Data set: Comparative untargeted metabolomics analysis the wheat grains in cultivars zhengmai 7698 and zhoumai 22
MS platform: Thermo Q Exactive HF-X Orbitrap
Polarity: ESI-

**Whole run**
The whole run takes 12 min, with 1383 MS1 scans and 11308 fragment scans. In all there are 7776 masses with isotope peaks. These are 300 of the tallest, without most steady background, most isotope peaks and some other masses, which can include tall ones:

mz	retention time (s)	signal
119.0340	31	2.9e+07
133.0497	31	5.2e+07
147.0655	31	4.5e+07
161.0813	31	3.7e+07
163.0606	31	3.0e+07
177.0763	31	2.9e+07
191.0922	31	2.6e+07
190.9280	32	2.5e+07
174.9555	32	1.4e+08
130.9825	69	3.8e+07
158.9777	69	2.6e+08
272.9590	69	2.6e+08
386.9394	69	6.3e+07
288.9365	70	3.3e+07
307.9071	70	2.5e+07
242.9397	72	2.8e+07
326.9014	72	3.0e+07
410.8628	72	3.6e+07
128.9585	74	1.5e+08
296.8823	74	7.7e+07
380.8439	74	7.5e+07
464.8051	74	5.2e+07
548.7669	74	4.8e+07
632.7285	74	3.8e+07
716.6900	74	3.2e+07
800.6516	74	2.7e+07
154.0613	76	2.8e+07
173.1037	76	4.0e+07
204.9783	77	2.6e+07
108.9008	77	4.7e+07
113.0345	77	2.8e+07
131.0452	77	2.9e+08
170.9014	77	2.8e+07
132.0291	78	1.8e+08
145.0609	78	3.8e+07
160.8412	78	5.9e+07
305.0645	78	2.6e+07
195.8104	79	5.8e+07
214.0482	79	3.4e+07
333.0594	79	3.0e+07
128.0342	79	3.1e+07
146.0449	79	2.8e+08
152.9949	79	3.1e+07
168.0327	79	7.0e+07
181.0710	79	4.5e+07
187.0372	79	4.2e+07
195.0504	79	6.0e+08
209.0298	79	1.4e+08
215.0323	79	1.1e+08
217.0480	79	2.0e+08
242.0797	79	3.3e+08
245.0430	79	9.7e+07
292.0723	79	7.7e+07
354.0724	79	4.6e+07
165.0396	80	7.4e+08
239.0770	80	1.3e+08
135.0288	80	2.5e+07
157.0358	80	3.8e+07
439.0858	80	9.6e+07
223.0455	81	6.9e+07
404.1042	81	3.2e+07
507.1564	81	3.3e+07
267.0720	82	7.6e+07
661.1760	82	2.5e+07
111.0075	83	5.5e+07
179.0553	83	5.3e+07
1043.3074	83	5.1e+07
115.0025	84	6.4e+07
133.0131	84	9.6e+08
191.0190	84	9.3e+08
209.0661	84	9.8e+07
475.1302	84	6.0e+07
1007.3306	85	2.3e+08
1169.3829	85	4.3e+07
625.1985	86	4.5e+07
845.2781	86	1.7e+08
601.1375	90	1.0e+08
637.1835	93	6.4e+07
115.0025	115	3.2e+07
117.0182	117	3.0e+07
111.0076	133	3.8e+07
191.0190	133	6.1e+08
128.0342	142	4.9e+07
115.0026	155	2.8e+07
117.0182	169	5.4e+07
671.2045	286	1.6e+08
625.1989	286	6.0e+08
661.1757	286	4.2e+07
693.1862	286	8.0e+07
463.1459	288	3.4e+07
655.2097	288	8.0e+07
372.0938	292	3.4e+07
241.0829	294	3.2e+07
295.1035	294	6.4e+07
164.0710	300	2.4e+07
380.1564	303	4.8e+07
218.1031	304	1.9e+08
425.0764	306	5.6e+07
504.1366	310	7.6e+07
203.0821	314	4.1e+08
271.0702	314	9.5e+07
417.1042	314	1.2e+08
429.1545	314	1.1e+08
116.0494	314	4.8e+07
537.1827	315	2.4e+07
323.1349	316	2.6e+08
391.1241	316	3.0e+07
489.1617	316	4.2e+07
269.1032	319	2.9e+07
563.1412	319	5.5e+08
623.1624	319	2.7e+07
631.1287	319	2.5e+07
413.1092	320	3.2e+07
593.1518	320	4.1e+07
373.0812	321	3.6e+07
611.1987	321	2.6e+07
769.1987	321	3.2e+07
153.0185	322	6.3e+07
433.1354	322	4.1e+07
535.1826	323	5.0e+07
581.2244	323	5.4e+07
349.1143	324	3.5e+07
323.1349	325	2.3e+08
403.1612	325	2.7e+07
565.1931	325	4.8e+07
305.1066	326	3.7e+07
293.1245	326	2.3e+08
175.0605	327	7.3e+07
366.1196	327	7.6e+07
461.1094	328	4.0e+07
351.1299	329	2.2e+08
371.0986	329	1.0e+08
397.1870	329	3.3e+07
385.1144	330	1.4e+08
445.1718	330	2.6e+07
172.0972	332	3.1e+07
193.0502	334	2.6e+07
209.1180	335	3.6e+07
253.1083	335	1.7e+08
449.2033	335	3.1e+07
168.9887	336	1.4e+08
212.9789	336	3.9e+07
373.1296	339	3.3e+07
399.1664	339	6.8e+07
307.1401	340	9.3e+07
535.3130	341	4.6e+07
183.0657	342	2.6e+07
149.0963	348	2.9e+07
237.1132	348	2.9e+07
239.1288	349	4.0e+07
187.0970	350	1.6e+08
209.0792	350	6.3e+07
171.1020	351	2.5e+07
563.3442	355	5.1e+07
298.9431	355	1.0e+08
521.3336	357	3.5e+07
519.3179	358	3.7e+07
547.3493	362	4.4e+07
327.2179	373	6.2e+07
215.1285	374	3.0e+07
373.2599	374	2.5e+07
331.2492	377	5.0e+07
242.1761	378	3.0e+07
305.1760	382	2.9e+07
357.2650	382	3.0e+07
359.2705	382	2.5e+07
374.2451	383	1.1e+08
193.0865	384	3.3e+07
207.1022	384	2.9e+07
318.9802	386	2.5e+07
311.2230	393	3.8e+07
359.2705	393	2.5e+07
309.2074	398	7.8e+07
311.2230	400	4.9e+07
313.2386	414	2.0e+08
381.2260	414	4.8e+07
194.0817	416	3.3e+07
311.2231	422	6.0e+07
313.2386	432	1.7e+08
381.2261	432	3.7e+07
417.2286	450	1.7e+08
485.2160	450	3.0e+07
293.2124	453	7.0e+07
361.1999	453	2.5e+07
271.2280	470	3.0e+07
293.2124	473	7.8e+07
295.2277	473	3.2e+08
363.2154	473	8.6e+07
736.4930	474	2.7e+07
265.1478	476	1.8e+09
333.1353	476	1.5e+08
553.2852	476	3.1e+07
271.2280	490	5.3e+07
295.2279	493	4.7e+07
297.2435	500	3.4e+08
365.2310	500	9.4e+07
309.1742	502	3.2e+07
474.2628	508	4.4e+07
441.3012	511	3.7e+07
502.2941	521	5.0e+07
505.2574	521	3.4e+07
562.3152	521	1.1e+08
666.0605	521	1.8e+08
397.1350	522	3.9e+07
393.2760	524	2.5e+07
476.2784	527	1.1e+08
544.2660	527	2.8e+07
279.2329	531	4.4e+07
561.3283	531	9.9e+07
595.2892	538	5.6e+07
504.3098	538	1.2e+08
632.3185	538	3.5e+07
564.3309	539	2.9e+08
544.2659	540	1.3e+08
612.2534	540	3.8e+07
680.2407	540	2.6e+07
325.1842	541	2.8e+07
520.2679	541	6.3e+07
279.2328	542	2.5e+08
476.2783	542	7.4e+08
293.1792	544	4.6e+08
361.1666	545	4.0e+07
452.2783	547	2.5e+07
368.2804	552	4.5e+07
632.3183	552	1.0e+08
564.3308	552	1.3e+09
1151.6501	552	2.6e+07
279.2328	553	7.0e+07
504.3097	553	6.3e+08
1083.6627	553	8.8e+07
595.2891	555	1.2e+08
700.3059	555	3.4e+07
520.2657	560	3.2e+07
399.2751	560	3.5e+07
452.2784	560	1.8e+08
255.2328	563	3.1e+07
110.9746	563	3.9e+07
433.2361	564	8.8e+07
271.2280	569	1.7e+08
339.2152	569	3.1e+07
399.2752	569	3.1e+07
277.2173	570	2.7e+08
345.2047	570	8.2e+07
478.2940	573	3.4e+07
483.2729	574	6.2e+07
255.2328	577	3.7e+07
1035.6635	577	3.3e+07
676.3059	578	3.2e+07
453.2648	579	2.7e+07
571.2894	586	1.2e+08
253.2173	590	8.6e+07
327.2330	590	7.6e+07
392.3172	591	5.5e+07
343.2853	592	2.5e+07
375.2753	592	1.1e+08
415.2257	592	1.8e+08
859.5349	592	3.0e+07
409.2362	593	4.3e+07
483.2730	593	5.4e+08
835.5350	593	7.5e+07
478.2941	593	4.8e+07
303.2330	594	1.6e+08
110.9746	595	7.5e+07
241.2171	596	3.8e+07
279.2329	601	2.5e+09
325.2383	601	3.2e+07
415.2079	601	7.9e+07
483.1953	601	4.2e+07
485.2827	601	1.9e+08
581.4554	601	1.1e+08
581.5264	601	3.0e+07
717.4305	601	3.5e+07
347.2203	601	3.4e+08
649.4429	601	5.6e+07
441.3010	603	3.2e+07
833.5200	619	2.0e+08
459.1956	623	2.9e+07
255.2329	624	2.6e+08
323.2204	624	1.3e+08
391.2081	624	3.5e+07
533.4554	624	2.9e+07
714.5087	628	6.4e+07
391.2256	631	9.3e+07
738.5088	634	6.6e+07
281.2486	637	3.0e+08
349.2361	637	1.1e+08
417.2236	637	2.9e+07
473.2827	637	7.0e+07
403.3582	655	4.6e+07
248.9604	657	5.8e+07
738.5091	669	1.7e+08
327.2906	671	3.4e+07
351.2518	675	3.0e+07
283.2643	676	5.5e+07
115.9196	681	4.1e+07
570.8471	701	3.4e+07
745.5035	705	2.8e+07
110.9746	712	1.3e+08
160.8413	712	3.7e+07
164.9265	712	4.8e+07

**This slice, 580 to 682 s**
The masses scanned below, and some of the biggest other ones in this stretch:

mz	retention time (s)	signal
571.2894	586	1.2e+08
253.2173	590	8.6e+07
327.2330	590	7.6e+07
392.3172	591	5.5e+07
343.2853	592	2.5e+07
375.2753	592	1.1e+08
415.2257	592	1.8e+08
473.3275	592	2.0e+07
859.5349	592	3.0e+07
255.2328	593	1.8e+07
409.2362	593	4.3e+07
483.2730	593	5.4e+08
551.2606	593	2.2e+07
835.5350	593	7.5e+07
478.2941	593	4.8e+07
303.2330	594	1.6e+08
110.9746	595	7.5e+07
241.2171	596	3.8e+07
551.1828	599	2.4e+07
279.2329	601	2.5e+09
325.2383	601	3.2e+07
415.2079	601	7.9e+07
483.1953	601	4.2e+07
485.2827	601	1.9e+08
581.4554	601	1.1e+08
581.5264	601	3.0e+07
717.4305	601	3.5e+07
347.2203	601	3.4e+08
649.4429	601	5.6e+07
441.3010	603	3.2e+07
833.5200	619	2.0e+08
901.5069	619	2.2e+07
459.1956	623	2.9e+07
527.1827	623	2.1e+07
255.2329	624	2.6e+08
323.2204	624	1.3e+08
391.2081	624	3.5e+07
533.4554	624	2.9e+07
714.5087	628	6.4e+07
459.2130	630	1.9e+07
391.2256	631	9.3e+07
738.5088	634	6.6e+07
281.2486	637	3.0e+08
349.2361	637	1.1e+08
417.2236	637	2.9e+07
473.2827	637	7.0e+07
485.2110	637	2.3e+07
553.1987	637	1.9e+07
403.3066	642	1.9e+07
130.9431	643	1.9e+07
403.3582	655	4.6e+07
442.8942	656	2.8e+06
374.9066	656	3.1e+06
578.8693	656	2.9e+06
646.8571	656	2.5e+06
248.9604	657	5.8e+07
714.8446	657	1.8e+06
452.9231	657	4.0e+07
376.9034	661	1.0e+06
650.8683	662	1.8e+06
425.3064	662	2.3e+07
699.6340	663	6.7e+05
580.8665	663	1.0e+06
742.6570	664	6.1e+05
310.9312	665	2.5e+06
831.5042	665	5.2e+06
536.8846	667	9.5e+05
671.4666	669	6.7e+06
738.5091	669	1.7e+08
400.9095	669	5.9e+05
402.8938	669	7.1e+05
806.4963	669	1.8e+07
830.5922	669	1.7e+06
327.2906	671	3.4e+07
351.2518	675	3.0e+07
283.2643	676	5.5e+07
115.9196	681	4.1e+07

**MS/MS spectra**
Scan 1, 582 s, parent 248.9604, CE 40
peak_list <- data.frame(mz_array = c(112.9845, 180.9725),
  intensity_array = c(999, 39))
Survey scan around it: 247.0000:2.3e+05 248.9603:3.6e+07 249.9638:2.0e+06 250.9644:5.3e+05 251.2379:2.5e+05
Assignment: Ion formula C10H2O6P-; adduct and structure open. Possibly formed in the source. Much of the strong signal is not assigned to this ion.

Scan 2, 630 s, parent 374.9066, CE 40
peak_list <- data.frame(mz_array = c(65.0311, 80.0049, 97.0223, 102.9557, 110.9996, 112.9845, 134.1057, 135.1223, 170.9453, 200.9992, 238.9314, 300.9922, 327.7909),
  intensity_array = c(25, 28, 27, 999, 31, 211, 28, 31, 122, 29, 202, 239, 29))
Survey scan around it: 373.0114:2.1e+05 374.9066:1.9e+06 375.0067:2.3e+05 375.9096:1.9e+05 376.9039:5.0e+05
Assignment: Probably not a sample metabolite as such: salt cluster ion, C5H5O10ClNa5-. A better scan would help confirm this.

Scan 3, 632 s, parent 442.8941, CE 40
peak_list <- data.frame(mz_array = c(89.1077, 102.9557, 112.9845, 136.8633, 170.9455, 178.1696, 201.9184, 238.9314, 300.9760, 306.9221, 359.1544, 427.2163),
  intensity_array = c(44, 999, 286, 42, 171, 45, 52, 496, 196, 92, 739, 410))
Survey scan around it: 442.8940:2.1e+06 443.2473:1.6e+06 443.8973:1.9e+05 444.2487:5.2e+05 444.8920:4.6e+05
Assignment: Likely inorganic or metal-containing ion.

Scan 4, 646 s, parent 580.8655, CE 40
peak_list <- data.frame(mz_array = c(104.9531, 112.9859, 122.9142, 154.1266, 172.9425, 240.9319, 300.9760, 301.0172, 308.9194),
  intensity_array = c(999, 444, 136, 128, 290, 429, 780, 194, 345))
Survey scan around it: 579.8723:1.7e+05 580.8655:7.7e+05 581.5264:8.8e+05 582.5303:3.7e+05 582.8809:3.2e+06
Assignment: Likely inorganic or metal-containing ion. The spectrum may be mixed.

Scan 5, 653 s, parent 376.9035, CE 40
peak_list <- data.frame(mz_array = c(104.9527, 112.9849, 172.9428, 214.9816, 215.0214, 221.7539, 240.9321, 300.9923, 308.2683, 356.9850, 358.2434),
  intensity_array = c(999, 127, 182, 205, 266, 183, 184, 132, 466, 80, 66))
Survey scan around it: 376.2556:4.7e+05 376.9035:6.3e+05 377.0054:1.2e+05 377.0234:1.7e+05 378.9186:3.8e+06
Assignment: Likely inorganic or metal-containing ion. The spectrum may be mixed.

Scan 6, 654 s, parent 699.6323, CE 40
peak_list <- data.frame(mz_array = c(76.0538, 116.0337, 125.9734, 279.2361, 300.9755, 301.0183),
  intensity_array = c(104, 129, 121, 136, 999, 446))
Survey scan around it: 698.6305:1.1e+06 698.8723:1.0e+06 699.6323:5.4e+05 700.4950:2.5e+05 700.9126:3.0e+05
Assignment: Best ion formula, uncertain: C42H84NO6-. The selected precursor is its M+1 isotope peak.

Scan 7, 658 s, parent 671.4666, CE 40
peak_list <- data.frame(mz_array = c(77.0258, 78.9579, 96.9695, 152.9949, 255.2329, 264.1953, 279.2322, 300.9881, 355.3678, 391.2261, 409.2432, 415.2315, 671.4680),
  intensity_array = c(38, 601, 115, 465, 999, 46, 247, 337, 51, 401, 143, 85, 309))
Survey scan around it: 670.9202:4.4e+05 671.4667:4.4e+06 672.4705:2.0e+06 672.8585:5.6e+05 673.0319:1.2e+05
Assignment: The fragments point to phosphatidic acid: PA 16:0_18:2, C37H69O8P, [M-H]-.
Peaks: m/z 671.4680 precursor; m/z 279.2322 C18H31O2-; m/z 152.9949 C3H6O5P-; m/z 96.9695 H2O4P-; m/z 78.9579 O3P-

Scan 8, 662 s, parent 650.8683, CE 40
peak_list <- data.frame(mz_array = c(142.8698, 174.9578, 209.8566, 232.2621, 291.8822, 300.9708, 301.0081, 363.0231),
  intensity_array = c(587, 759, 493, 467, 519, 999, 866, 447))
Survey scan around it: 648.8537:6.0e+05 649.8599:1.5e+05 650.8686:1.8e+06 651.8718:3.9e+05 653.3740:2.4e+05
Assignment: Likely inorganic or metal-containing ion.

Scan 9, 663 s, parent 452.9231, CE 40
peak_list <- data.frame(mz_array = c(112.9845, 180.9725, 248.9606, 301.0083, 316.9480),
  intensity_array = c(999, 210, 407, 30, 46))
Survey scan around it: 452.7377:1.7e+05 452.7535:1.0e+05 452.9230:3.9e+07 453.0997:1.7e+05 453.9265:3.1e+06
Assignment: Likely inorganic or metal-containing ion.

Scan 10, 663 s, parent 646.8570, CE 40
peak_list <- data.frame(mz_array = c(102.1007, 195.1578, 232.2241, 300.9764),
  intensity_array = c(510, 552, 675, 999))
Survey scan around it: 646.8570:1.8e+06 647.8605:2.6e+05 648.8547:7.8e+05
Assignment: Likely inorganic or metal-containing ion. A better scan would help confirm this.

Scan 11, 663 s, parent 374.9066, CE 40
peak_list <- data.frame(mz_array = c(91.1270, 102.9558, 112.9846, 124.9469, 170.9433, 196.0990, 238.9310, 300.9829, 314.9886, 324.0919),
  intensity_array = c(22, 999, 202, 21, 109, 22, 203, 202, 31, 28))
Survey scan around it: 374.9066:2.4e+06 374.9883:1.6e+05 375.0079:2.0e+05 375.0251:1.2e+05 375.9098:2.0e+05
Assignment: Probably not a sample metabolite as such: salt cluster ion, C5H5O10ClNa5-. A better scan would help confirm this.

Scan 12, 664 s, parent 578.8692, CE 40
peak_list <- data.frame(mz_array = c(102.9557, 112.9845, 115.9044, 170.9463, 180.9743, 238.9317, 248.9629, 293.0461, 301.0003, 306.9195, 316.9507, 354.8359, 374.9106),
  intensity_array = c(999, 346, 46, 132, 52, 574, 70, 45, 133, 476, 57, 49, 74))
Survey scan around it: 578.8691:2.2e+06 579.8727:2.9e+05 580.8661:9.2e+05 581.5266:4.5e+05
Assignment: Likely inorganic or metal-containing ion.

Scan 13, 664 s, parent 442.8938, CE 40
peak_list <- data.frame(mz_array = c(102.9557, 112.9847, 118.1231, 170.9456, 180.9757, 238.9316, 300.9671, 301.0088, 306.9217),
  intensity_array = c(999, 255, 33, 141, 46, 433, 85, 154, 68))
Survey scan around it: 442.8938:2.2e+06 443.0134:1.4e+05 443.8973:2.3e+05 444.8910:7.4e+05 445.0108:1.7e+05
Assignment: Likely inorganic or metal-containing ion.

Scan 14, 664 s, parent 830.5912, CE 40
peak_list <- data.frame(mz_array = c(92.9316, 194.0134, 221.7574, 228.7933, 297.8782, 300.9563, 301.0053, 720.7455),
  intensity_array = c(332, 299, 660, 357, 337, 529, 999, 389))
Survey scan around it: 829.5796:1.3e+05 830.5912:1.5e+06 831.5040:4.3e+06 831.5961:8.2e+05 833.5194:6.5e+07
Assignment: Best ion formula, uncertain: C45H85NO10P-. Much of the strong signal is not assigned to this ion.

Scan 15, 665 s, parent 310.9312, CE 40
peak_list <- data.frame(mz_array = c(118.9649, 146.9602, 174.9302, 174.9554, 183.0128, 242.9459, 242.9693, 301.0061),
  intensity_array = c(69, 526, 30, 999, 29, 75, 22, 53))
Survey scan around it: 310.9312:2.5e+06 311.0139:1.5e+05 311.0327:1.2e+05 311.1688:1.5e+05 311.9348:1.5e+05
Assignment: Likely inorganic or metal-containing ion.

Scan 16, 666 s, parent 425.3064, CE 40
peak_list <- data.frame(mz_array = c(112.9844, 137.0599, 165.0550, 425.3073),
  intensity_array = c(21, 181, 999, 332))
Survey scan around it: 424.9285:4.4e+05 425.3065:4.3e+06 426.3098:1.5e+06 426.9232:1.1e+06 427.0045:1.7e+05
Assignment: C28H41O3-; most likely C28H42O3 as [M-H]-. No structure assigned.
Peaks: m/z 425.3073 precursor; m/z 165.0550 C9H9O3-; m/z 137.0599 C8H9O2-

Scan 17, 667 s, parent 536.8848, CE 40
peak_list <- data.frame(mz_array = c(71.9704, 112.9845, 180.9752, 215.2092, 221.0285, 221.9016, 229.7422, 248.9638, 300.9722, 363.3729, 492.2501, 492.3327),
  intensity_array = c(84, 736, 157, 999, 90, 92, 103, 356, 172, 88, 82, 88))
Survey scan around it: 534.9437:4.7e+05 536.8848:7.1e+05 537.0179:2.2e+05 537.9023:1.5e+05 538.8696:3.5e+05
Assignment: Likely inorganic or metal-containing ion. A better scan would help confirm this.

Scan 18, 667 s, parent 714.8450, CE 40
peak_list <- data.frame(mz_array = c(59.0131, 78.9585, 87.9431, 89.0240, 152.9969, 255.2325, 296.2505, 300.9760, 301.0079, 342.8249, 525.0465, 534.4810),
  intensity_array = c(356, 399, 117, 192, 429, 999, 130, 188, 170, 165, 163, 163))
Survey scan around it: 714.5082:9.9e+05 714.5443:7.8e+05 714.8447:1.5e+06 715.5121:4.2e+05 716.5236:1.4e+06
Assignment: Unassigned. The spectrum may be mixed.

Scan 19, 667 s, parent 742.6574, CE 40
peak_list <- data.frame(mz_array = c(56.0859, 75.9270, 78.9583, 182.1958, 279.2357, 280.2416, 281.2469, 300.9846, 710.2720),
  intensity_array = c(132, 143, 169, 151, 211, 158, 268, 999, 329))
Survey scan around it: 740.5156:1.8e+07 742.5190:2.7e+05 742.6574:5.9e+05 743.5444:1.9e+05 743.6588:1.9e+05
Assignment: Best ion formula, uncertain: C44H88NO7-. Much of the strong signal is not assigned to this ion.

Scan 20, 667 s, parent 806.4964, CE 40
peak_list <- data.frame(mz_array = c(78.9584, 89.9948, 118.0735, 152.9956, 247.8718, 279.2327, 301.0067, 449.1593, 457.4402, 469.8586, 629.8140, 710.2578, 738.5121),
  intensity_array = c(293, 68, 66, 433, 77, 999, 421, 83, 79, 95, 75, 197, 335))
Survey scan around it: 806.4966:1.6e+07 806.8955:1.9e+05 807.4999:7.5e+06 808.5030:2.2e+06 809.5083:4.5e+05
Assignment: Ion formula C42H74NNaO10P-; adduct and structure open. This ion alone may not settle the call.

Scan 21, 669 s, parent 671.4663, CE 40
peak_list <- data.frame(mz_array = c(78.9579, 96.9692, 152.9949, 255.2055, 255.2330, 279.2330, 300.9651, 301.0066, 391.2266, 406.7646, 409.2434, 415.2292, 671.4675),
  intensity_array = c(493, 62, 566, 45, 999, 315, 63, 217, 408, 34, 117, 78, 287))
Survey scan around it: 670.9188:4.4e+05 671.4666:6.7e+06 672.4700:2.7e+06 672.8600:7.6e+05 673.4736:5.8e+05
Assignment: Level 3: PA 16:0_18:2 | C37H69O8P | [M-H]-.
Peaks: m/z 671.4675 precursor; m/z 152.9949 C3H6O5P-; m/z 96.9692 H2O4P-; m/z 78.9579 O3P-

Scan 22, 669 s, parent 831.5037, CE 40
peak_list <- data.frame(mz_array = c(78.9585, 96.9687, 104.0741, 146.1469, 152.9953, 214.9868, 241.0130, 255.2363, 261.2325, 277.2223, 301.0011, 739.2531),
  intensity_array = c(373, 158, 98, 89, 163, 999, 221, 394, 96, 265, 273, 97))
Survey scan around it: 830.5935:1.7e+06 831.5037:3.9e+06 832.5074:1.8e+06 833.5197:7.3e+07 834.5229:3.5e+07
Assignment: Best ion formula, uncertain: C43H76O13P-. Much of the strong signal is not assigned to this ion.

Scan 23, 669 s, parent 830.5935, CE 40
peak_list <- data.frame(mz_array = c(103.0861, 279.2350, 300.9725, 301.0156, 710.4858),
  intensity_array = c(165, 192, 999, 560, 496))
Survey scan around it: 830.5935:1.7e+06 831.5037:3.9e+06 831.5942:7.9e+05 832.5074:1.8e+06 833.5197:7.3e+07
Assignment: Best ion formula, uncertain: C45H85NO10P-. A better scan would help confirm this.

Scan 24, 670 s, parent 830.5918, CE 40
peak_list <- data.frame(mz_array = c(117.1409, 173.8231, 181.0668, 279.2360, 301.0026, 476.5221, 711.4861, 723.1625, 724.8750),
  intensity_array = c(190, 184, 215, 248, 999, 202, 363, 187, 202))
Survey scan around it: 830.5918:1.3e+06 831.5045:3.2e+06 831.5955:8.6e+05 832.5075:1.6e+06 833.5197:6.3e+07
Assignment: Best ion formula, uncertain: C45H85NO10P-.

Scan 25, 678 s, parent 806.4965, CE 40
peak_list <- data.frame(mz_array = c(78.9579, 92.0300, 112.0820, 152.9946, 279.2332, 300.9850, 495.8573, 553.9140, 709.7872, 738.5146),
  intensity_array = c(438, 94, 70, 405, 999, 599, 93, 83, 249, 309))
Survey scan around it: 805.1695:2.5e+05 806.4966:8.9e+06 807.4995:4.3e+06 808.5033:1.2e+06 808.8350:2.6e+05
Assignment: Ion formula C42H74NNaO10P-; adduct and structure open. This ion alone may not settle the call.

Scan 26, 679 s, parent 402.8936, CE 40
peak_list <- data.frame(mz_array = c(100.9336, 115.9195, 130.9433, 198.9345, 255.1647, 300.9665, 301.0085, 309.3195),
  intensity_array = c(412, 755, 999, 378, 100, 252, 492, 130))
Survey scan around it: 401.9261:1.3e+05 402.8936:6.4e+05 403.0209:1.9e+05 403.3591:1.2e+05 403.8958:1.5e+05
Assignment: Likely inorganic or metal-containing ion.

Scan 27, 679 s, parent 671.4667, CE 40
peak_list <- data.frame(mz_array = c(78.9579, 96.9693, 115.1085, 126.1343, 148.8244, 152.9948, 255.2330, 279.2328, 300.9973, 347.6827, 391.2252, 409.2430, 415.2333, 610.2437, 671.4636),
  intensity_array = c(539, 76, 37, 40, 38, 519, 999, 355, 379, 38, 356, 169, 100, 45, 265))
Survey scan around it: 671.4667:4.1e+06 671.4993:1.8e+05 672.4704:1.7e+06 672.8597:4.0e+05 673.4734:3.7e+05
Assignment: Fragments are those of a phosphatidic acid. Mass fits PA 16:0_18:2, C37H69O8P, as [M-H]-.
Peaks: m/z 671.4636 precursor; m/z 152.9948 C3H6O5P-; m/z 96.9693 H2O4P-; m/z 78.9579 O3P-

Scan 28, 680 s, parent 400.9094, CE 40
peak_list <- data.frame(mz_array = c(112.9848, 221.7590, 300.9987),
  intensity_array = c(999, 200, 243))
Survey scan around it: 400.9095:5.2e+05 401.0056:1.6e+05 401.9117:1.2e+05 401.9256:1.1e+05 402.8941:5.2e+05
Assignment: Likely inorganic or metal-containing ion. A better scan would help confirm this.

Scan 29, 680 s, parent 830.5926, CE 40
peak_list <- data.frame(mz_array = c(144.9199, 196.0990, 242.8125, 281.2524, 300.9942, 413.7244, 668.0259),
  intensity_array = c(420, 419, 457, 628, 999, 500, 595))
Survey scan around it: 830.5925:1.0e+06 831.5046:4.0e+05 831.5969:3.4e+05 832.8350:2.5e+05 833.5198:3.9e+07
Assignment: Best ion formula, uncertain: C45H85NO10P-. Much of the strong signal is not assigned to this ion.

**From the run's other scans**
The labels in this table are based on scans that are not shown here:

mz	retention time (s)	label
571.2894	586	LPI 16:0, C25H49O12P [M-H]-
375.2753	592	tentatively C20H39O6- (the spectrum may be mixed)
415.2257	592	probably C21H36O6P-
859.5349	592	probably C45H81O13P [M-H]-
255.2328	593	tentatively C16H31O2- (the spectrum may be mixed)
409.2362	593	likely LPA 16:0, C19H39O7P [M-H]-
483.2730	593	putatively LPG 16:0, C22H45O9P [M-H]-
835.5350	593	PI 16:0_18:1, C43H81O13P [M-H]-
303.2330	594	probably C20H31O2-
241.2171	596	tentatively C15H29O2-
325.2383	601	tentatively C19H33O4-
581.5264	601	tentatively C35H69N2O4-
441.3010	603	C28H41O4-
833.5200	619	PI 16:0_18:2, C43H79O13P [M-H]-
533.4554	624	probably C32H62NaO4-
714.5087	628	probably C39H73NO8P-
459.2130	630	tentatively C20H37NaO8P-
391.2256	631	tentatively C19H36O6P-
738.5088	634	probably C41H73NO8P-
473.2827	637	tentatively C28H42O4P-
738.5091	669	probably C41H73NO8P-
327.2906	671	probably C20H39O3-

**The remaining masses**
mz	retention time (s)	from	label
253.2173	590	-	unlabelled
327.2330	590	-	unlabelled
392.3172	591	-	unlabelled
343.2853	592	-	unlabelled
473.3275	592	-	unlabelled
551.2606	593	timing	probably [M-H+HCOONa]- of the molecule that gives 483.2730 (putatively LPG 16:0)
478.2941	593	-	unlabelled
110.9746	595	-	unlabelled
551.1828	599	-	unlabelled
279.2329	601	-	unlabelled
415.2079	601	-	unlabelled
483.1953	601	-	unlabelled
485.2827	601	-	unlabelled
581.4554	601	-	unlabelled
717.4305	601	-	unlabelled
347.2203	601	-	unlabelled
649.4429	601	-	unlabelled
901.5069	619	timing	probably [M-H+HCOONa]- of the molecule that gives 833.5200 (PI 16:0_18:2)
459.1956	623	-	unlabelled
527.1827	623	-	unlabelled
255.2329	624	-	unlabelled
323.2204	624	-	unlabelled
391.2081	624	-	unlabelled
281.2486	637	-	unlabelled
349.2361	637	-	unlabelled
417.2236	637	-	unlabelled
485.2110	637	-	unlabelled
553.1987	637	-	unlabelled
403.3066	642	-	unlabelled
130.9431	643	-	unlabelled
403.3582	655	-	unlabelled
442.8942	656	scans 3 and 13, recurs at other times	probably an inorganic or metal-containing ion (perhaps background, or a peak's tail)
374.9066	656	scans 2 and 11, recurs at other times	probably a salt cluster ion (perhaps background, or a peak's tail)
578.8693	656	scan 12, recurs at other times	probably an inorganic or metal-containing ion (perhaps background, or a peak's tail)
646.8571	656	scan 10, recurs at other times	probably an inorganic or metal-containing ion (perhaps background, or a peak's tail)
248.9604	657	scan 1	probably C10H2O6P- (the spectrum may be mixed)
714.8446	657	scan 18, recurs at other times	unlabelled (perhaps background, or a peak's tail)
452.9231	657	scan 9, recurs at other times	probably an inorganic or metal-containing ion (perhaps background, or a peak's tail)
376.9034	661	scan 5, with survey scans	probably an isotope peak of 374.9066
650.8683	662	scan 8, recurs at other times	probably an inorganic or metal-containing ion (perhaps background, or a peak's tail)
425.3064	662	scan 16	probably C28H42O3 [M-H]-
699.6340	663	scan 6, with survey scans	probably an isotope peak of 698.6308
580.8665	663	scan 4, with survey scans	probably an isotope peak of 578.8693
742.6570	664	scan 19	tentatively C44H88NO7- (the spectrum may be mixed)
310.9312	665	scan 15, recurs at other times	probably an inorganic or metal-containing ion (perhaps background, or a peak's tail)
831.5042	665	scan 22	tentatively C43H76O13P- (the spectrum may be mixed)
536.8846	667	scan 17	probably an inorganic or metal-containing ion
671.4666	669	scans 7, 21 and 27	PA 16:0_18:2, C37H69O8P [M-H]-
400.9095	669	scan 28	probably an inorganic or metal-containing ion
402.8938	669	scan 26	probably an inorganic or metal-containing ion
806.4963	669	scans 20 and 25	probably C42H74NNaO10P-
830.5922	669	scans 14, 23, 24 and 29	tentatively C45H85NO10P- (the spectrum may be mixed)
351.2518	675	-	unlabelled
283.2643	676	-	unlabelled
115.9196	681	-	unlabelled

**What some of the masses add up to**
- At 593 s, 2 masses probably come from one molecule, putatively LPG 16:0 (C22H45O9P): 483.2730 [M-H]- and 551.2606 [M-H+HCOONa]-.
- At 619 s, 2 masses probably come from one molecule, PI 16:0_18:2 (C43H79O13P): 833.5200 [M-H]- and 901.5069 [M-H+HCOONa]-.